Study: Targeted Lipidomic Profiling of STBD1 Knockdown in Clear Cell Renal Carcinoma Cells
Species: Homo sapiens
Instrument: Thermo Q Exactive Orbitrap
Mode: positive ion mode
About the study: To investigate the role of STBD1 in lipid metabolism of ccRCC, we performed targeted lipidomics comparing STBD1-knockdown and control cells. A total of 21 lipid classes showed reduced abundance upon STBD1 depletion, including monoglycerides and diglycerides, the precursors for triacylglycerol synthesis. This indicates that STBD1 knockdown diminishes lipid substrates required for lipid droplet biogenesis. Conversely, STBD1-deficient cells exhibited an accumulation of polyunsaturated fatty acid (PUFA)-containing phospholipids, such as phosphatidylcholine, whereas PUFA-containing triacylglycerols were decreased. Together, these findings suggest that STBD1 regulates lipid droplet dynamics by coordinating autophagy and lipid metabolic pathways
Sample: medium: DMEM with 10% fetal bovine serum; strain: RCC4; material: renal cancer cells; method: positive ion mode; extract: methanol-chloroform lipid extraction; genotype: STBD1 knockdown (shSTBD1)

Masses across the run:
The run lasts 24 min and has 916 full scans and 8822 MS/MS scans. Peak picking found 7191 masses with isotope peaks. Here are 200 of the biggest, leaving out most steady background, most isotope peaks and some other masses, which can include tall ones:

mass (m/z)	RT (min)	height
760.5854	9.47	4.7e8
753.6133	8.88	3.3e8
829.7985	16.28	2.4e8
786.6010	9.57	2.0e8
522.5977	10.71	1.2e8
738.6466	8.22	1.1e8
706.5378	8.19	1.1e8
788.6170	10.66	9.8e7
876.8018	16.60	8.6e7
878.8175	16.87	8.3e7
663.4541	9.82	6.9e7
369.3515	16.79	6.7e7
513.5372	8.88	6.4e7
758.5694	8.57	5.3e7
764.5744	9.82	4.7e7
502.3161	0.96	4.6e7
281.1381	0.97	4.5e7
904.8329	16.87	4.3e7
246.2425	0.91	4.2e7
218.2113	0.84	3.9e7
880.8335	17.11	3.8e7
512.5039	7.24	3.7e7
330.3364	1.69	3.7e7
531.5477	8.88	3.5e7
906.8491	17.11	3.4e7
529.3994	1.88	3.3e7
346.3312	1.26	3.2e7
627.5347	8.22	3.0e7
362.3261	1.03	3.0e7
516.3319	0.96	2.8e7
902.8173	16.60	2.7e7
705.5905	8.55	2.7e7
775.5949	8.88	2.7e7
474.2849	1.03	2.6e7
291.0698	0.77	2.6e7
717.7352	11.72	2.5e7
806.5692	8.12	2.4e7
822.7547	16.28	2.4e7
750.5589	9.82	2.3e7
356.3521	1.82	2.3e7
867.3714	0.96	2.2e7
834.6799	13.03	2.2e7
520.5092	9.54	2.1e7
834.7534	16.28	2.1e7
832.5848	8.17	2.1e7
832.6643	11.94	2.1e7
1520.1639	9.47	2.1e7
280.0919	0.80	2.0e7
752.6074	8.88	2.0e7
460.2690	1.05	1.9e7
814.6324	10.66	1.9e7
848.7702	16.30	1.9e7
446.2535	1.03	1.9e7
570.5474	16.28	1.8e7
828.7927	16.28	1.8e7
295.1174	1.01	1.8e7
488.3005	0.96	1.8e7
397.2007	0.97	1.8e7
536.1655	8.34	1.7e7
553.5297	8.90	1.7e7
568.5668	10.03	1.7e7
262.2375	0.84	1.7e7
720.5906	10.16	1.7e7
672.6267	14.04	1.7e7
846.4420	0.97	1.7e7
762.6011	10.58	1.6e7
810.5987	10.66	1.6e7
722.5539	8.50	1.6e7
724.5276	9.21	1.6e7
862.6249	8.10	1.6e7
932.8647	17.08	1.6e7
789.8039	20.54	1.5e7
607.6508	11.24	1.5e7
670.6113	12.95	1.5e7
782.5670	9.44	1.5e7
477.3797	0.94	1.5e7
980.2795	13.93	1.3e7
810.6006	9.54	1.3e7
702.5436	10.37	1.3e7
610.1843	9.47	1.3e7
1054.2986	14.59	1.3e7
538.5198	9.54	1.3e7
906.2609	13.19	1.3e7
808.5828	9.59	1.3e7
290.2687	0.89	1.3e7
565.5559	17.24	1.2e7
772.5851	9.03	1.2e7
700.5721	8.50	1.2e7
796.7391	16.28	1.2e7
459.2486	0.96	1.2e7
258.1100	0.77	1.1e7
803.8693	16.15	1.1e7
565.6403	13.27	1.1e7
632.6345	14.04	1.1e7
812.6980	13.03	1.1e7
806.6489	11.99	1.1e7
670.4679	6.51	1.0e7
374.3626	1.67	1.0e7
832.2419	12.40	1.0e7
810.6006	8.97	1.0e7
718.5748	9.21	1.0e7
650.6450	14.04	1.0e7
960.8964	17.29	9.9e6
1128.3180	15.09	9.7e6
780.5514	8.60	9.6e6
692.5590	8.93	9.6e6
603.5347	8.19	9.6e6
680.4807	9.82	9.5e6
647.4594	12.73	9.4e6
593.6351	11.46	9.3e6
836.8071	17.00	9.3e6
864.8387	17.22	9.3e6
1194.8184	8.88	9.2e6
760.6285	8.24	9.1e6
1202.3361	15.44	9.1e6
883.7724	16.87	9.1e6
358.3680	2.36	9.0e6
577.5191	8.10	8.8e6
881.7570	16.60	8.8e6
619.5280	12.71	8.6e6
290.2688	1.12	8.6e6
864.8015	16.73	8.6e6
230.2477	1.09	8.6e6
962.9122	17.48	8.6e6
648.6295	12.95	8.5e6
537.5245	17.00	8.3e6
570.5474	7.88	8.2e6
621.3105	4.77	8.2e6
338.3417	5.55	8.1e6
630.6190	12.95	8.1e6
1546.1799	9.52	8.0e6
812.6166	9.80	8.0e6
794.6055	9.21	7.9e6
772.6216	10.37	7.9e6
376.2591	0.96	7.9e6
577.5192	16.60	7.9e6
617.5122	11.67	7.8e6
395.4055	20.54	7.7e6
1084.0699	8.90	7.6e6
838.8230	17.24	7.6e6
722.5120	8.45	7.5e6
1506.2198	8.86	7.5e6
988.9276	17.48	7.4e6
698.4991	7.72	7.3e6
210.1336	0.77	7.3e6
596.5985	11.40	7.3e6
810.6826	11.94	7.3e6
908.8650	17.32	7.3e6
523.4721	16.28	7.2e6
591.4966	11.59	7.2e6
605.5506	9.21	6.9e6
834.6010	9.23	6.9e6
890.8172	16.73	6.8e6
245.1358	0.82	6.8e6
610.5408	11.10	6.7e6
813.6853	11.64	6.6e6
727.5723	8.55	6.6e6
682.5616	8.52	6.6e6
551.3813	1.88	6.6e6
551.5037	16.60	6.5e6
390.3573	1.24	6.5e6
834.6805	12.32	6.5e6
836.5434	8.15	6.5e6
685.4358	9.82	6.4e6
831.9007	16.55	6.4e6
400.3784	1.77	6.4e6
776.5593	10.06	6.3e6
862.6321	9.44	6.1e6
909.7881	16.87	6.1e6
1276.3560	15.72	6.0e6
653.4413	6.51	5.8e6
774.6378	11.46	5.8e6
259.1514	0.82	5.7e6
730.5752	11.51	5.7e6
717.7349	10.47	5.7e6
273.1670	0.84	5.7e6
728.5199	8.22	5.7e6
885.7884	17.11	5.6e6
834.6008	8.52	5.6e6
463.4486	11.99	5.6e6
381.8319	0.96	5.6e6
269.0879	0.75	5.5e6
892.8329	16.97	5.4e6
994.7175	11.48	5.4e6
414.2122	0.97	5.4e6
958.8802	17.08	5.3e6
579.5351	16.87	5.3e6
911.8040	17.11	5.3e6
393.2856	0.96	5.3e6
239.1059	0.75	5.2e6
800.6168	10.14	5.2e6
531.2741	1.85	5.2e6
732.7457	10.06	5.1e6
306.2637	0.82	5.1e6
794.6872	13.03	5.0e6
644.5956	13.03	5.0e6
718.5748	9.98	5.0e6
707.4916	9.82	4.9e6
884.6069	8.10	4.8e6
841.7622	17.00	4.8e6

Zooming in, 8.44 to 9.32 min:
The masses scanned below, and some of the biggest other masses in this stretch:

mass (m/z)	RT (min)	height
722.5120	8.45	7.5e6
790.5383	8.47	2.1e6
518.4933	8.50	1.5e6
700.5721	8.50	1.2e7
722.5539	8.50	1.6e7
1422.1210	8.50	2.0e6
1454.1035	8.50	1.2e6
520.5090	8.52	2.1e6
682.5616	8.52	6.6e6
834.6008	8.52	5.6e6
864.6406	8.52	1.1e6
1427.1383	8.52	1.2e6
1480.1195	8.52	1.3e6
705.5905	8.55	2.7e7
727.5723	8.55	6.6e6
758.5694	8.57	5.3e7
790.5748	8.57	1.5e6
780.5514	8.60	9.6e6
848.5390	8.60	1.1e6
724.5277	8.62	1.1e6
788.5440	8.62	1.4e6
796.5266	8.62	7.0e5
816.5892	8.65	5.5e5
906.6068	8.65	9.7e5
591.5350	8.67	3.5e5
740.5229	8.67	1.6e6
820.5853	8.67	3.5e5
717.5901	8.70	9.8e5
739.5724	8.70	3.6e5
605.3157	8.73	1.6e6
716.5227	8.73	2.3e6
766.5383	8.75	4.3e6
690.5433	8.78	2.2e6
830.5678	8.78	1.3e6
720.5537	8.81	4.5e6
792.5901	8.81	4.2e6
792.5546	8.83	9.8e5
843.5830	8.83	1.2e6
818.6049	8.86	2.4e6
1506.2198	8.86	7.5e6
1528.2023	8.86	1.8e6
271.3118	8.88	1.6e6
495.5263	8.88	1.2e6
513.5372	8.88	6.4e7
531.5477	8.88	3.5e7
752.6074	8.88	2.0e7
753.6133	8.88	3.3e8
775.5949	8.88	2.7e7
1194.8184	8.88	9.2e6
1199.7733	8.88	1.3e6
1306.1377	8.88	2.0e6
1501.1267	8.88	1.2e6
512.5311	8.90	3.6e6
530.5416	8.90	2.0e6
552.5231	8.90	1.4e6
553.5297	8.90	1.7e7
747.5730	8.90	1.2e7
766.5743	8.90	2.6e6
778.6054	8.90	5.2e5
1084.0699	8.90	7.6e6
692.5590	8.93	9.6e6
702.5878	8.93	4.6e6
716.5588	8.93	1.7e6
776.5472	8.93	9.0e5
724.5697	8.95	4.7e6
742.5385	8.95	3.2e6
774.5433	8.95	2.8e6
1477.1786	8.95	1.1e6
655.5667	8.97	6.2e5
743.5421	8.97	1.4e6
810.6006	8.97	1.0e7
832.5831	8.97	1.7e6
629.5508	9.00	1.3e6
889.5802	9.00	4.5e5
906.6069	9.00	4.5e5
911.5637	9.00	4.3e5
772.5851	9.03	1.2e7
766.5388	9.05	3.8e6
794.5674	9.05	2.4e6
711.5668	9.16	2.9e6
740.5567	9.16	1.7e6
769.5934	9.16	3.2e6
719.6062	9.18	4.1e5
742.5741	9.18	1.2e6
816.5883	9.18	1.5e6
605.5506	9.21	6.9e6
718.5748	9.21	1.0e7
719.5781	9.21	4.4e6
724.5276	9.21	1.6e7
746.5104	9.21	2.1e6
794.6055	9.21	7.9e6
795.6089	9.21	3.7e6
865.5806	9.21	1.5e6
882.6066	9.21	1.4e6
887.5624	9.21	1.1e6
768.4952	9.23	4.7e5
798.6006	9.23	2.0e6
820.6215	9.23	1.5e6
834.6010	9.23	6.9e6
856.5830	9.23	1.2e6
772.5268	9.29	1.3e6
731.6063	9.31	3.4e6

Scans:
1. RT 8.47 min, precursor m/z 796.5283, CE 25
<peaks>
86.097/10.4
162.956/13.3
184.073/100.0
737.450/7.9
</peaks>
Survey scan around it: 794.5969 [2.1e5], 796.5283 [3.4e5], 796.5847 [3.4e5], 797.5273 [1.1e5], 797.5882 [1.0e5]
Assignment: Likely the lipid PC 34:2 (C42H80NO8P, [M+K]+). This ion alone may not settle the call. The spectrum may be mixed.
Annotated peaks: 86.097 C5H12N+; 162.956 C2H5KO4P+

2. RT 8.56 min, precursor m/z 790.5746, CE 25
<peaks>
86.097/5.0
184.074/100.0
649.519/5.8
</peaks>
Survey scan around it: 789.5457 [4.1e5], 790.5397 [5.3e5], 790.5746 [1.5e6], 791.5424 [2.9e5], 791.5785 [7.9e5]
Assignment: ether phosphatidylcholine; PC O-38:7; C46H80NO7P; [M+H]+.
Annotated peaks: 86.097 C5H12N+; 184.074 C5H15NO4P+; 649.519 C36H74O7P+

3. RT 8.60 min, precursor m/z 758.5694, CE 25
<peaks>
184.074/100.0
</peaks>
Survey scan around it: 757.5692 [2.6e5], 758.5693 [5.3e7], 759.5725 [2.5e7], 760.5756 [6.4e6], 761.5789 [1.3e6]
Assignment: Appears at about the same time as scan 1, and the two masses fit one molecule, C42H80NO8P, as [M+K]+ there and [M+H]+ here. [M+H]+ of PC 34:2, C42H80NO8P.
Annotated peaks: 184.074 C5H15NO4P+

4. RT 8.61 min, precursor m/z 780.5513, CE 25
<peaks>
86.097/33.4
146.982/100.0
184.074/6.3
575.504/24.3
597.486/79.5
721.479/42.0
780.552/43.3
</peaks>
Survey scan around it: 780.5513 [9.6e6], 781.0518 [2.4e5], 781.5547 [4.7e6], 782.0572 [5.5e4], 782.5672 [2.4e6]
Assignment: Appears at about the same time as scan 1, and together they fit one molecule, C42H80NO8P, as [M+K]+ there and [M+Na]+ here. So this ion is probably C42H80NNaO8P+.
Annotated peaks: 86.097 C5H12N+; 146.982 C2H5NaO4P+; 575.504 C35H68NaO4+; 780.552 C42H80NNaO8P+ (precursor)

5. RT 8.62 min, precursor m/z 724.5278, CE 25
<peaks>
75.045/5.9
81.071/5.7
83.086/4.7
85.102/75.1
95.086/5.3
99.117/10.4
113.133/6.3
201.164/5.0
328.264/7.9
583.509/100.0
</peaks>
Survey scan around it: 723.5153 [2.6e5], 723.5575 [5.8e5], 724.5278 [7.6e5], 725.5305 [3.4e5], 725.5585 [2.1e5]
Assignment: Ion formula C41H75NO7P+; adduct and structure open.

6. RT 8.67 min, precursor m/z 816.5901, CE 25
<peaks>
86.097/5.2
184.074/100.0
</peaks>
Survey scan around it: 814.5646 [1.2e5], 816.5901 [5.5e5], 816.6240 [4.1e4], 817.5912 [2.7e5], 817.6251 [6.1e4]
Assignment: Likely formula C48H82NO7P ([M+H]+, ion C48H83NO7P+). Likely class: Glycerophospholipids.
Annotated peaks: 86.097 C5H12N+; 184.074 C5H15NO4P+

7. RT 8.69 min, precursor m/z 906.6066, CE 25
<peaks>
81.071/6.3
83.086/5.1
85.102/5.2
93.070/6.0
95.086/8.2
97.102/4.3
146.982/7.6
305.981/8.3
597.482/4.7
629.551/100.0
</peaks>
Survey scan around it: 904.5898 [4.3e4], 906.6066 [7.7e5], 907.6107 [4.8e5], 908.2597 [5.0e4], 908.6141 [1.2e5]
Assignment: Likely formula C47H85O13P ([M+NH4]+, ion C47H89NO13P+). Likely class: Glycerophospholipids.
Annotated peaks: 81.071 C6H9+; 83.086 C6H11+; 85.102 C6H13+; 93.070 C7H9+; 95.086 C7H11+; 97.102 C7H13+; 629.551 C41H73O4+

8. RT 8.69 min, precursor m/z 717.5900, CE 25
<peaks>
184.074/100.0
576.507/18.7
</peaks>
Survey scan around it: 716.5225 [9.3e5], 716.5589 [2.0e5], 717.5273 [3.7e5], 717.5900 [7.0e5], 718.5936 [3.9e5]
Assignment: SM 35:1;O2, C40H81N2O6P, [M+H]+; sphingomyelin by its class-specific fragments.
Annotated peaks: 184.074 C5H15NO4P+

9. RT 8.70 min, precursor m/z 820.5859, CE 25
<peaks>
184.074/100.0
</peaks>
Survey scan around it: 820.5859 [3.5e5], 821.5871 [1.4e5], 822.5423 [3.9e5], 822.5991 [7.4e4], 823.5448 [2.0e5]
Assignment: Likely formula C47H82NO8P ([M+H]+, ion C47H83NO8P+). Likely class: Glycerophospholipids.
Annotated peaks: 184.074 C5H15NO4P+

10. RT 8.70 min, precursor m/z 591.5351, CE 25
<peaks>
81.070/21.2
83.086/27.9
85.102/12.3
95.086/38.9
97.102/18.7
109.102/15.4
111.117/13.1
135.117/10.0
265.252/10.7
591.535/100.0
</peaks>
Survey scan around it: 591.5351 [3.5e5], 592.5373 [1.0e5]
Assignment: Ion formula C38H71O4+; adduct and structure open.
Annotated peaks: 81.070 C6H9+; 83.086 C6H11+; 85.102 C6H13+; 95.086 C7H11+; 97.102 C7H13+; 109.102 C8H13+; 111.117 C8H15+; 135.117 C10H15+; 591.535 C38H71O4+ (precursor)

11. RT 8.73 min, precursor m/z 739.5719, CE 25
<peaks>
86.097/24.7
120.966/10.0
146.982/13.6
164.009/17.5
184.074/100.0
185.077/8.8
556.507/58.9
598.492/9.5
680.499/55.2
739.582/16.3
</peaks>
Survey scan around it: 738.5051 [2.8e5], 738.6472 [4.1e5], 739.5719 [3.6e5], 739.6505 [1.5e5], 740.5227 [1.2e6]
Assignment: Appears at about the same time as scan 8, and together they fit one molecule, C40H81N2O6P, as [M+H]+ there and [M+Na]+ here. That would make the ion C40H81N2NaO6P+.
Annotated peaks: 86.097 C5H12N+; 164.009 C2H8NNaO4P+; 739.582 C40H81N2NaO6P+ (precursor)

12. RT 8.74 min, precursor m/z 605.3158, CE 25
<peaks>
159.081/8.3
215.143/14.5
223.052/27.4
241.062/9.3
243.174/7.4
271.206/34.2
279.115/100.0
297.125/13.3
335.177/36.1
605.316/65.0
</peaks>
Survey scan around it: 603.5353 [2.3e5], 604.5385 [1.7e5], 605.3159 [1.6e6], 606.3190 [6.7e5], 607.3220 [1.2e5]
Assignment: Neutral formula C33H50O6P2 ([M+H]+); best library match Bis (2,4-di-tert-butylphenyl) pentaerythritol diphosphite, SMILES c1(C(C)(C)C)cc(C(C)(C)C)ccc1OP1OCC2(CO1)COP(Oc1ccc(C(C)(C)C)cc1C(C)(C)C)OC2.
Annotated peaks: 159.081 C11H11O+; 215.143 C15H19O+; 279.115 C8H25O6P2+; 335.177 C12H33O6P2+; 605.316 C33H51O6P2+ (precursor)

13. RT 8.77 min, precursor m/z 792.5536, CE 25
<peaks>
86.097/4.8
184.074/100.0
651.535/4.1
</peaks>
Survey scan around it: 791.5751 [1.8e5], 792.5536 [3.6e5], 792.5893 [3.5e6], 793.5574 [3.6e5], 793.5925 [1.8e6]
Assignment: Tentative composition C45H79NO8P+.
Annotated peaks: 86.097 C5H12N+; 184.074 C5H15NO4P+

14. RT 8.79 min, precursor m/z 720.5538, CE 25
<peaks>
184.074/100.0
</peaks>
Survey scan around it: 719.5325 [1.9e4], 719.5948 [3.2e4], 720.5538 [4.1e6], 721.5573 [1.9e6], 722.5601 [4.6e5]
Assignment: Ion formula C39H79NO8P+; adduct and structure open. Likely class: Glycerophospholipids.
Annotated peaks: 184.074 C5H15NO4P+

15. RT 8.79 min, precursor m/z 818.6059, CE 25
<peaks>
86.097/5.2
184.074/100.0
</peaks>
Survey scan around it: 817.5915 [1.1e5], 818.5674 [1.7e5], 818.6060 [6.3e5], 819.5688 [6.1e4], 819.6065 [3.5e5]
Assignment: Lipid: PC O-40:7 (C48H84NO7P, [M+H]+). Sum composition; the individual chains are not resolved.
Annotated peaks: 86.097 C5H12N+; 184.074 C5H15NO4P+

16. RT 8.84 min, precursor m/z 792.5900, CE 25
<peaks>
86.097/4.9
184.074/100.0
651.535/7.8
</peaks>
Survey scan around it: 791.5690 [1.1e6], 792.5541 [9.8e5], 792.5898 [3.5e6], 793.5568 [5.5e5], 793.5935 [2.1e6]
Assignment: ether phosphatidylcholine; PC O-38:6; C46H82NO7P; [M+H]+. Sum composition; the individual chains are not resolved.
Annotated peaks: 86.097 C5H12N+; 184.074 C5H15NO4P+; 651.535 C36H76O7P+

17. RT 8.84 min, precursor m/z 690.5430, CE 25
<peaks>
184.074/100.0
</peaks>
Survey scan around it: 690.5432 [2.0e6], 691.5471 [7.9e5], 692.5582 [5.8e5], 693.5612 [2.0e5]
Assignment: Ion formula C38H77NO7P+; adduct and structure open. Likely class: Glycerophospholipids.
Annotated peaks: 184.074 C5H15NO4P+

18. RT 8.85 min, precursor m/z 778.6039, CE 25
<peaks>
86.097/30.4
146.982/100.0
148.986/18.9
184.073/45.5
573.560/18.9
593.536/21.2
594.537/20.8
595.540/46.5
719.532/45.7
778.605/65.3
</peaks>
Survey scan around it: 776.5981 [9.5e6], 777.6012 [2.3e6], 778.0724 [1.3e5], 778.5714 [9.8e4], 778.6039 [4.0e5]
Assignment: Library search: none. No formula scored well. Precursor loses C3H9N to 719.532. By mass alone: 86.097 C5H12N+.

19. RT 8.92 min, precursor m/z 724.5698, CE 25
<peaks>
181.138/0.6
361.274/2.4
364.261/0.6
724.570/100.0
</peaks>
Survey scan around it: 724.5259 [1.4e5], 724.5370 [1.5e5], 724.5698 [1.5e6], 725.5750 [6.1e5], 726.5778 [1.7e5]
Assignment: Tentatively the lipid HexCer 34:0;O2 (C40H79NO8, [M+Na]+). This ion alone may not settle the call.
Annotated peaks: 361.274 C21H38NaO3+; 724.570 C40H79NNaO8+ (precursor)

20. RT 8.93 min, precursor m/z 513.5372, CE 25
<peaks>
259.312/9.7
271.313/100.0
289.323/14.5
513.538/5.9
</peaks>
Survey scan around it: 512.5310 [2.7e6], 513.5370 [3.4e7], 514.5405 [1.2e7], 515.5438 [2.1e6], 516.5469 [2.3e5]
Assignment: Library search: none. Candidate ion formulas, none certain: C32H69N2O2+ 0.25.

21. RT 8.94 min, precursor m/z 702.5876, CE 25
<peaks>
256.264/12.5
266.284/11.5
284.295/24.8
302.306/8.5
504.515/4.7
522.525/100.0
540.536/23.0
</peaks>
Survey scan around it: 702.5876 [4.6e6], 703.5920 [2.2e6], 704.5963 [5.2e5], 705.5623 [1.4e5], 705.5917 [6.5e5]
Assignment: Appears at about the same time as scan 19, and together they fit one molecule, C40H79NO8, as [M+Na]+ there and [M+H]+ here. So this ion is probably C40H80NO8+.

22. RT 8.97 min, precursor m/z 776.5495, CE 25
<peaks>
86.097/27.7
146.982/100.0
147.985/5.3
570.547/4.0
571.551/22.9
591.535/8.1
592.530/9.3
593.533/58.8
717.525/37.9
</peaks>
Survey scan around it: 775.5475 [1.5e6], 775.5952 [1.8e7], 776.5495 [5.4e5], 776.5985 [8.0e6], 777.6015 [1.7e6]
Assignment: Tentative composition C45H77NO7P+. The selected precursor is its M+2 isotope peak. The spectrum may be mixed.

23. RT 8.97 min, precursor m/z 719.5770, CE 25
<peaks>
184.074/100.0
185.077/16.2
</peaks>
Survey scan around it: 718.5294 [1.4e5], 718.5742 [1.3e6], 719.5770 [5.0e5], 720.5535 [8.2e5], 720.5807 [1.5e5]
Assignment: Likely the lipid PC O-32:1 (C40H80NO7P, [M+H]+). The selected precursor is its M+1 isotope peak.

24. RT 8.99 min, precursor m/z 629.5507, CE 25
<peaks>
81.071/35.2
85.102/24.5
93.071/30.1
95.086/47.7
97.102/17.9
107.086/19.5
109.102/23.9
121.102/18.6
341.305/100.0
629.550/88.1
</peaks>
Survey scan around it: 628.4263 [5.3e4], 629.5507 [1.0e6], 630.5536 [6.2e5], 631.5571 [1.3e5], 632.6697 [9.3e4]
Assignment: Tentative composition C41H73O4+.
Annotated peaks: 81.071 C6H9+; 85.102 C6H13+; 93.071 C7H9+; 95.086 C7H11+; 97.102 C7H13+; 107.086 C8H11+; 109.102 C8H13+; 121.102 C9H13+; 629.550 C41H73O4+ (precursor)

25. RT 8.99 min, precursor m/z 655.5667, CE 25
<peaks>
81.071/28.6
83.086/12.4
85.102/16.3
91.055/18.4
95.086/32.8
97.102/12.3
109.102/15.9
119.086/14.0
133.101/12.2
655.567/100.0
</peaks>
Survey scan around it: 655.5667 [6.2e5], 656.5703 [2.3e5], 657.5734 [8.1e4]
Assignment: Tentative composition C43H75O4+.
Annotated peaks: 81.071 C6H9+; 83.086 C6H11+; 85.102 C6H13+; 91.055 C7H7+; 95.086 C7H11+; 97.102 C7H13+; 109.102 C8H13+; 119.086 C9H11+; 133.101 C10H13+; 655.567 C43H75O4+ (precursor)

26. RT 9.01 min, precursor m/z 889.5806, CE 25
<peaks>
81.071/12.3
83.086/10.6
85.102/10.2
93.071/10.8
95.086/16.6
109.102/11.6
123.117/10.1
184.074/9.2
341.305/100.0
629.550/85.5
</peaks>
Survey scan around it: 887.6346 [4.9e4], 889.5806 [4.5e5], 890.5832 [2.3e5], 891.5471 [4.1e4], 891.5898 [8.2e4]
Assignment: Ion formula C47H86O13P+; adduct and structure open.

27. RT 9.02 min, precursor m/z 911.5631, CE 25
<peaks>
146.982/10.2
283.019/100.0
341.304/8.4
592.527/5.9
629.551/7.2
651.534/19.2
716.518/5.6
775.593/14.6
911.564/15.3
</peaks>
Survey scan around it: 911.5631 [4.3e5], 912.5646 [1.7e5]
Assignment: Comes out with scan 26, and the two masses fit one molecule, C47H85O13P, as [M+H]+ there and [M+Na]+ here. That would make the ion C47H85NaO13P+.

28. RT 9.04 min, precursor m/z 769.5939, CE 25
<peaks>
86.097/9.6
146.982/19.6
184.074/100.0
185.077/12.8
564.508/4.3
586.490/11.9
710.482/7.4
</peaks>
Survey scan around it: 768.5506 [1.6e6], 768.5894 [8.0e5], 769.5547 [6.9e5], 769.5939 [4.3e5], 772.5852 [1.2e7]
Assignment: Likely the lipid PC O-36:4 (C44H82NO7P, [M+H]+). The selected precursor is its M+1 isotope peak. The spectrum may be mixed.

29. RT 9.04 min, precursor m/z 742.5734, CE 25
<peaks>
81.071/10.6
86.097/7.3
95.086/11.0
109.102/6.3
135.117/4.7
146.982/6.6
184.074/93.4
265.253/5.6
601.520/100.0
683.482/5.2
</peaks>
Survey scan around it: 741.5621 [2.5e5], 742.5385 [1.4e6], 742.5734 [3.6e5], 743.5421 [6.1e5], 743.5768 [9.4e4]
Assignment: Tentative composition C42H81NO7P+. Likely class: Glycerophospholipids. The spectrum may be mixed.
Annotated peaks: 81.071 C6H9+; 86.097 C5H12N+; 95.086 C7H11+; 109.102 C8H13+; 135.117 C10H15+; 184.074 C5H15NO4P+; 265.253 C18H33O+

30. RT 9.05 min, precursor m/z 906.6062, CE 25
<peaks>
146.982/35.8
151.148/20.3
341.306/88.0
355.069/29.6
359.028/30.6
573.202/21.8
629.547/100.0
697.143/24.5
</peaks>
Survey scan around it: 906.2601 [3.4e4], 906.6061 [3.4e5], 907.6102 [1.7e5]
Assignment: Elutes with scan 26, and together they fit one molecule, C47H85O13P, as [M+H]+ there and [M+NH4]+ here. Likely the lipid PI 38:3 (C47H85O13P, [M+NH4]+).
Annotated peaks: 151.148 C11H19+; 341.306 C21H41O3+

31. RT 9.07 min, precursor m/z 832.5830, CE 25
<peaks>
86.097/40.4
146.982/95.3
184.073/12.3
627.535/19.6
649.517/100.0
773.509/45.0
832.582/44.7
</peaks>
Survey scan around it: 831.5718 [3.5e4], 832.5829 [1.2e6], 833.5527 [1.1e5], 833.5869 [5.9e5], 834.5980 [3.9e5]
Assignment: Ion formula C46H84NNaO8P+; adduct and structure open.
Annotated peaks: 86.097 C5H12N+; 146.982 C2H5NaO4P+; 627.535 C39H72NaO4+; 832.582 C46H84NNaO8P+ (precursor)

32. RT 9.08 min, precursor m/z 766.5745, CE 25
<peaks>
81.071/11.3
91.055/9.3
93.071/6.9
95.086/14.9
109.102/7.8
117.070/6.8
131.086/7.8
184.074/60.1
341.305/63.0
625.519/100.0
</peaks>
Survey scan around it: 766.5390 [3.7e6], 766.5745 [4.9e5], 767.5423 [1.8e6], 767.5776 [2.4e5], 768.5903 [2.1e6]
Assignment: Ion formula C44H81NO7P+; adduct and structure open. Likely class: Glycerophospholipids. This scan alone may not settle the call. The spectrum may be mixed.
Annotated peaks: 81.071 C6H9+; 91.055 C7H7+; 93.071 C7H9+; 95.086 C7H11+; 109.102 C8H13+; 117.070 C9H9+; 131.086 C10H11+; 184.074 C5H15NO4P+; 625.519 C34H74O7P+

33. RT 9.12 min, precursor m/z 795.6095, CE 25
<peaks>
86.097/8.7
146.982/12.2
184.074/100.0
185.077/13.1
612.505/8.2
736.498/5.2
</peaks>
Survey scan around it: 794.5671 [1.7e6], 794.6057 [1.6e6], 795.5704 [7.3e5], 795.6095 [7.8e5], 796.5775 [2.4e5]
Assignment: Likely the lipid PC O-38:5 (C46H84NO7P, [M+H]+). The selected precursor is its M+1 isotope peak. The spectrum may be mixed.

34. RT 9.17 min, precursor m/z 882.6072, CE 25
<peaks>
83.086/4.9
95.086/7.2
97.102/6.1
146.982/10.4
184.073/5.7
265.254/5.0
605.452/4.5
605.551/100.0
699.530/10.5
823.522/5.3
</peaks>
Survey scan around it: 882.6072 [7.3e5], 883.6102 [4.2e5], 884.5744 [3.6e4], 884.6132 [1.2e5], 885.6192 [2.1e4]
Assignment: Ion formula C45H89NO13P+; adduct and structure open.

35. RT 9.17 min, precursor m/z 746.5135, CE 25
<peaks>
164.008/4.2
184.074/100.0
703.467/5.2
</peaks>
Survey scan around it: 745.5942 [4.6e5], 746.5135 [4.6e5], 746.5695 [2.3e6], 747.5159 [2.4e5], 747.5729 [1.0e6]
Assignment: Tentative composition C43H73NO7P+. This ion alone may not settle the call. The spectrum may be mixed.
Annotated peaks: 184.074 C5H15NO4P+

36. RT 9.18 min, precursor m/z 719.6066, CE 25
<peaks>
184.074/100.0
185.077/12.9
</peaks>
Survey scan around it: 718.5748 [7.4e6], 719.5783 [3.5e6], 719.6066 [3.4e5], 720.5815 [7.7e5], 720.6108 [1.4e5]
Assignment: Likely formula C40H83N2O6P ([M+H]+, ion C40H84N2O6P+). Likely class: Sphingolipids. The spectrum may be mixed.
Annotated peaks: 184.074 C5H15NO4P+

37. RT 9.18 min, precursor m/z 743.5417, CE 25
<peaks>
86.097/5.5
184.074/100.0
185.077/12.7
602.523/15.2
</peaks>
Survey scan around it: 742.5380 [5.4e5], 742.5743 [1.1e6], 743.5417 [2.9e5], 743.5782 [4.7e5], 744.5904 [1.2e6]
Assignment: Ion formula C41H77NO8P+; adduct and structure open. The selected precursor is its M+1 isotope peak. The spectrum may be mixed.

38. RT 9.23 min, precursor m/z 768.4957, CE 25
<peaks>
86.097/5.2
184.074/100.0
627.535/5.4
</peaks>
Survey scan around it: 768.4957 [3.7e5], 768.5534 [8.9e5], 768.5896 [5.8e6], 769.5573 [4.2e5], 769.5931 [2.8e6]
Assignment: Tentative composition C40H76KNO8P+. The spectrum may be mixed.
Annotated peaks: 86.097 C5H12N+

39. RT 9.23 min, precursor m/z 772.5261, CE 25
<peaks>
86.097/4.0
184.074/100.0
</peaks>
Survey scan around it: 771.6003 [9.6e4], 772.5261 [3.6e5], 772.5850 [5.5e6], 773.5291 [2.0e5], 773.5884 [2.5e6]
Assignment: Tentative composition C43H76NNaO7P+. Likely class: Glycerophospholipids. This scan alone may not settle the call. The spectrum may be mixed.
Annotated peaks: 86.097 C5H12N+

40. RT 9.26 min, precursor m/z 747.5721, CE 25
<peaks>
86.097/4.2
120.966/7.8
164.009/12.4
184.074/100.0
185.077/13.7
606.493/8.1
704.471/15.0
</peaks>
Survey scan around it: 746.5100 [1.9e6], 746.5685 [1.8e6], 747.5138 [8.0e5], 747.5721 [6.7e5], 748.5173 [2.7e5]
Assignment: Likely the lipid PC 33:1 (C41H80NO8P, [M+H]+). The selected precursor is its M+1 isotope peak. The spectrum may be mixed.

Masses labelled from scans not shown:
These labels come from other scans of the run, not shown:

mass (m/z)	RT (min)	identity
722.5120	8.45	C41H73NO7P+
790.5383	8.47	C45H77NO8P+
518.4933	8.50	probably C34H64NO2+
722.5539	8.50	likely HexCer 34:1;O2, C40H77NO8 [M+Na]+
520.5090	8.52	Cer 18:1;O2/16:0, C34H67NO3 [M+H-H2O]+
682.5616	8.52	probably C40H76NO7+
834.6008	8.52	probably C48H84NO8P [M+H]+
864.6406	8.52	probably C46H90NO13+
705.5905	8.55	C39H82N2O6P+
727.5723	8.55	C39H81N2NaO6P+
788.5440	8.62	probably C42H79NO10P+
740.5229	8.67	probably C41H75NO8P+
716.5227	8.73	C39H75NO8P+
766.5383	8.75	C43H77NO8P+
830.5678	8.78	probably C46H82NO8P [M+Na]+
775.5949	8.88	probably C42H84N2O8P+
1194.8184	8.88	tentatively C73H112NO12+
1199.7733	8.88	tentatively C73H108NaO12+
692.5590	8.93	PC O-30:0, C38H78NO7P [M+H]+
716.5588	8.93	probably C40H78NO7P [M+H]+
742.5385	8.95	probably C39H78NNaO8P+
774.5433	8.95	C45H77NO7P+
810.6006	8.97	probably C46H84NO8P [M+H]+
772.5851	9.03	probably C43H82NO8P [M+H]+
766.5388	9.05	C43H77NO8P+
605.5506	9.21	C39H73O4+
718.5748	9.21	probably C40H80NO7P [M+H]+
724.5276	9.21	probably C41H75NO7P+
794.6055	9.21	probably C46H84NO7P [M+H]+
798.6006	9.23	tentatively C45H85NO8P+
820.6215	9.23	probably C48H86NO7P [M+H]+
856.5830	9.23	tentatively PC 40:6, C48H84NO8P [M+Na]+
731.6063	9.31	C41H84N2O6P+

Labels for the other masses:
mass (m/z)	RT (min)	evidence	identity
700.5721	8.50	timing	probably [M+H]+ of the molecule that gives 722.5539 (likely HexCer 34:1;O2)
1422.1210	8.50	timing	probably [2M+Na]+ of the molecule that gives 722.5539 (likely HexCer 34:1;O2)
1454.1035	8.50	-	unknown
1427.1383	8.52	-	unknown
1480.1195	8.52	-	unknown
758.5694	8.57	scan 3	PC 34:2, C42H80NO8P [M+H]+
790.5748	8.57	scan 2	PC O-38:7, C46H80NO7P [M+H]+
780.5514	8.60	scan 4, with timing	probably [M+Na]+ of the molecule that gives 758.5694 (PC 34:2)
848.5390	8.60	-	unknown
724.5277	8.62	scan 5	probably C41H75NO7P+
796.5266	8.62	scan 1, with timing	probably [M+K]+ of the molecule that gives 758.5694 (PC 34:2)
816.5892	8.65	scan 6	probably C48H82NO7P [M+H]+
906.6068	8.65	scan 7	probably C47H85O13P [M+NH4]+
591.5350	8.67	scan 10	C38H71O4+
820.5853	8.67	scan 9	probably C47H82NO8P [M+H]+
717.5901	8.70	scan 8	SM 35:1;O2, C40H81N2O6P [M+H]+
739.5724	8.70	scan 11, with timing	probably [M+Na]+ of the molecule that gives 717.5901 (SM 35:1;O2)
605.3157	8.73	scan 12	putatively Bis (2,4-di-tert-butylphenyl) pentaerythritol diphosphite, C33H50O6P2 [M+H]+, usually a lab contaminant
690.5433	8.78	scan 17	C38H77NO7P+
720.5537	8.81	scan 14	C39H79NO8P+
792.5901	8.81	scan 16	PC O-38:6, C46H82NO7P [M+H]+
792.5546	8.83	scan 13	tentatively C45H79NO8P+
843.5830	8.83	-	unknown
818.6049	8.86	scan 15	PC O-40:7, C48H84NO7P [M+H]+
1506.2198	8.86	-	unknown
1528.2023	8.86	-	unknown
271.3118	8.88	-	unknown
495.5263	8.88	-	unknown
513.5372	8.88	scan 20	unknown
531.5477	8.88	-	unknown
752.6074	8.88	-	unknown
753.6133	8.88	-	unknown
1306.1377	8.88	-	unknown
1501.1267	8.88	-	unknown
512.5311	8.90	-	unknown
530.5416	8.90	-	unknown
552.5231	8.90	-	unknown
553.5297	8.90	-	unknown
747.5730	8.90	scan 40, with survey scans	probably an isotope peak of 746.5696
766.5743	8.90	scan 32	probably C44H81NO7P+ (the spectrum may be mixed)
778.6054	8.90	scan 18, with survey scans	probably an isotope peak of 775.5949
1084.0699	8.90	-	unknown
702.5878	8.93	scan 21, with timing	probably [M+H]+ of the molecule that gives 724.5697 (tentatively HexCer 34:0;O2)
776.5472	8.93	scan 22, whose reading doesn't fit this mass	unknown
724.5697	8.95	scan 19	tentatively HexCer 34:0;O2, C40H79NO8 [M+Na]+
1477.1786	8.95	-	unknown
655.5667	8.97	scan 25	tentatively C43H75O4+
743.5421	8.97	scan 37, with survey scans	probably an isotope peak of 742.5385
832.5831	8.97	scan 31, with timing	probably [M+Na]+ of the molecule that gives 810.6006 (C46H84NO8P)
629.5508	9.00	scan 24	tentatively C41H73O4+
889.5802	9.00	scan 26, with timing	probably [M+H]+ of the molecule that gives 906.6069 (likely PI 38:3)
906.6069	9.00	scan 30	likely PI 38:3, C47H85O13P [M+NH4]+
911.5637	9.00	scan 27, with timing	probably [M+Na]+ of the molecule that gives 906.6069 (likely PI 38:3)
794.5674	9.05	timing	probably [M+Na]+ of the molecule that gives 772.5851 (C43H82NO8P)
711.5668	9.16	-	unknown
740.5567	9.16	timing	probably [M+Na]+ of the molecule that gives 718.5748 (C40H80NO7P)
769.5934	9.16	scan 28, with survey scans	probably an isotope peak of 768.5899
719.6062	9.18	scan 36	probably C40H83N2O6P [M+H]+ (the spectrum may be mixed)
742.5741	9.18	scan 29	tentatively C42H81NO7P+ (the spectrum may be mixed)
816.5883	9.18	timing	probably [M+Na]+ of the molecule that gives 794.6055 (C46H84NO7P)
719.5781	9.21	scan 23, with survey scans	probably an isotope peak of 718.5748
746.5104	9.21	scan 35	tentatively C43H73NO7P+ (the spectrum may be mixed)
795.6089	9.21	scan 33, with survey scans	probably an isotope peak of 794.6055
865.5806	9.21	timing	probably [M+H]+ of the molecule that gives 882.6066 (C45H85O13P)
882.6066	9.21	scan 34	probably C45H89NO13P+, which with 865.5806 and 887.5624 fits [M+NH4]+ of C45H85O13P
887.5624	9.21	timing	probably [M+Na]+ of the molecule that gives 882.6066 (C45H85O13P)
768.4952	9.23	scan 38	tentatively C40H76KNO8P+ (the spectrum may be mixed)
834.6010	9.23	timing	probably [M+H]+ of the molecule that gives 856.5830 (tentatively PC 40:6)
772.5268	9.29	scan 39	tentatively C43H76NNaO7P+ (the spectrum may be mixed)

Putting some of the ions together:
- At 8.50 min, 3 masses probably come from one molecule, likely HexCer 34:1;O2 (C40H77NO8): 722.5539 [M+Na]+, 700.5721 [M+H]+ and 1422.1210 [2M+Na]+.
- At 8.57 min, 3 masses probably come from one molecule, PC 34:2 (C42H80NO8P): 758.5694 [M+H]+, 780.5514 [M+Na]+ and 796.5266 [M+K]+.
- At 8.70 min, 2 masses probably come from one molecule, SM 35:1;O2 (C40H81N2O6P): 717.5901 [M+H]+ and 739.5724 [M+Na]+.
- At 8.95 min, 2 masses probably come from one molecule, tentatively HexCer 34:0;O2 (C40H79NO8): 724.5697 [M+Na]+ and 702.5878 [M+H]+.
- At 8.97 min, 2 masses probably come from one molecule, C46H84NO8P: 810.6006 [M+H]+ and 832.5831 [M+Na]+.
- At 9.00 min, 3 masses probably come from one molecule, likely PI 38:3 (C47H85O13P): 906.6069 [M+NH4]+, 889.5802 [M+H]+ and 911.5637 [M+Na]+.
- At 9.03 min, 2 masses probably come from one molecule, C43H82NO8P: 772.5851 [M+H]+ and 794.5674 [M+Na]+.
- At 9.21 min, 2 masses probably come from one molecule, C40H80NO7P: 718.5748 [M+H]+ and 740.5567 [M+Na]+.
- At 9.21 min, 2 masses probably come from one molecule, C46H84NO7P: 794.6055 [M+H]+ and 816.5883 [M+Na]+.
- At 9.21 min, 3 masses probably come from one molecule, C45H85O13P: 882.6066 [M+NH4]+, 865.5806 [M+H]+ and 887.5624 [M+Na]+.
- At 9.23 min, 2 masses probably come from one molecule, tentatively PC 40:6 (C48H84NO8P): 856.5830 [M+Na]+ and 834.6010 [M+H]+.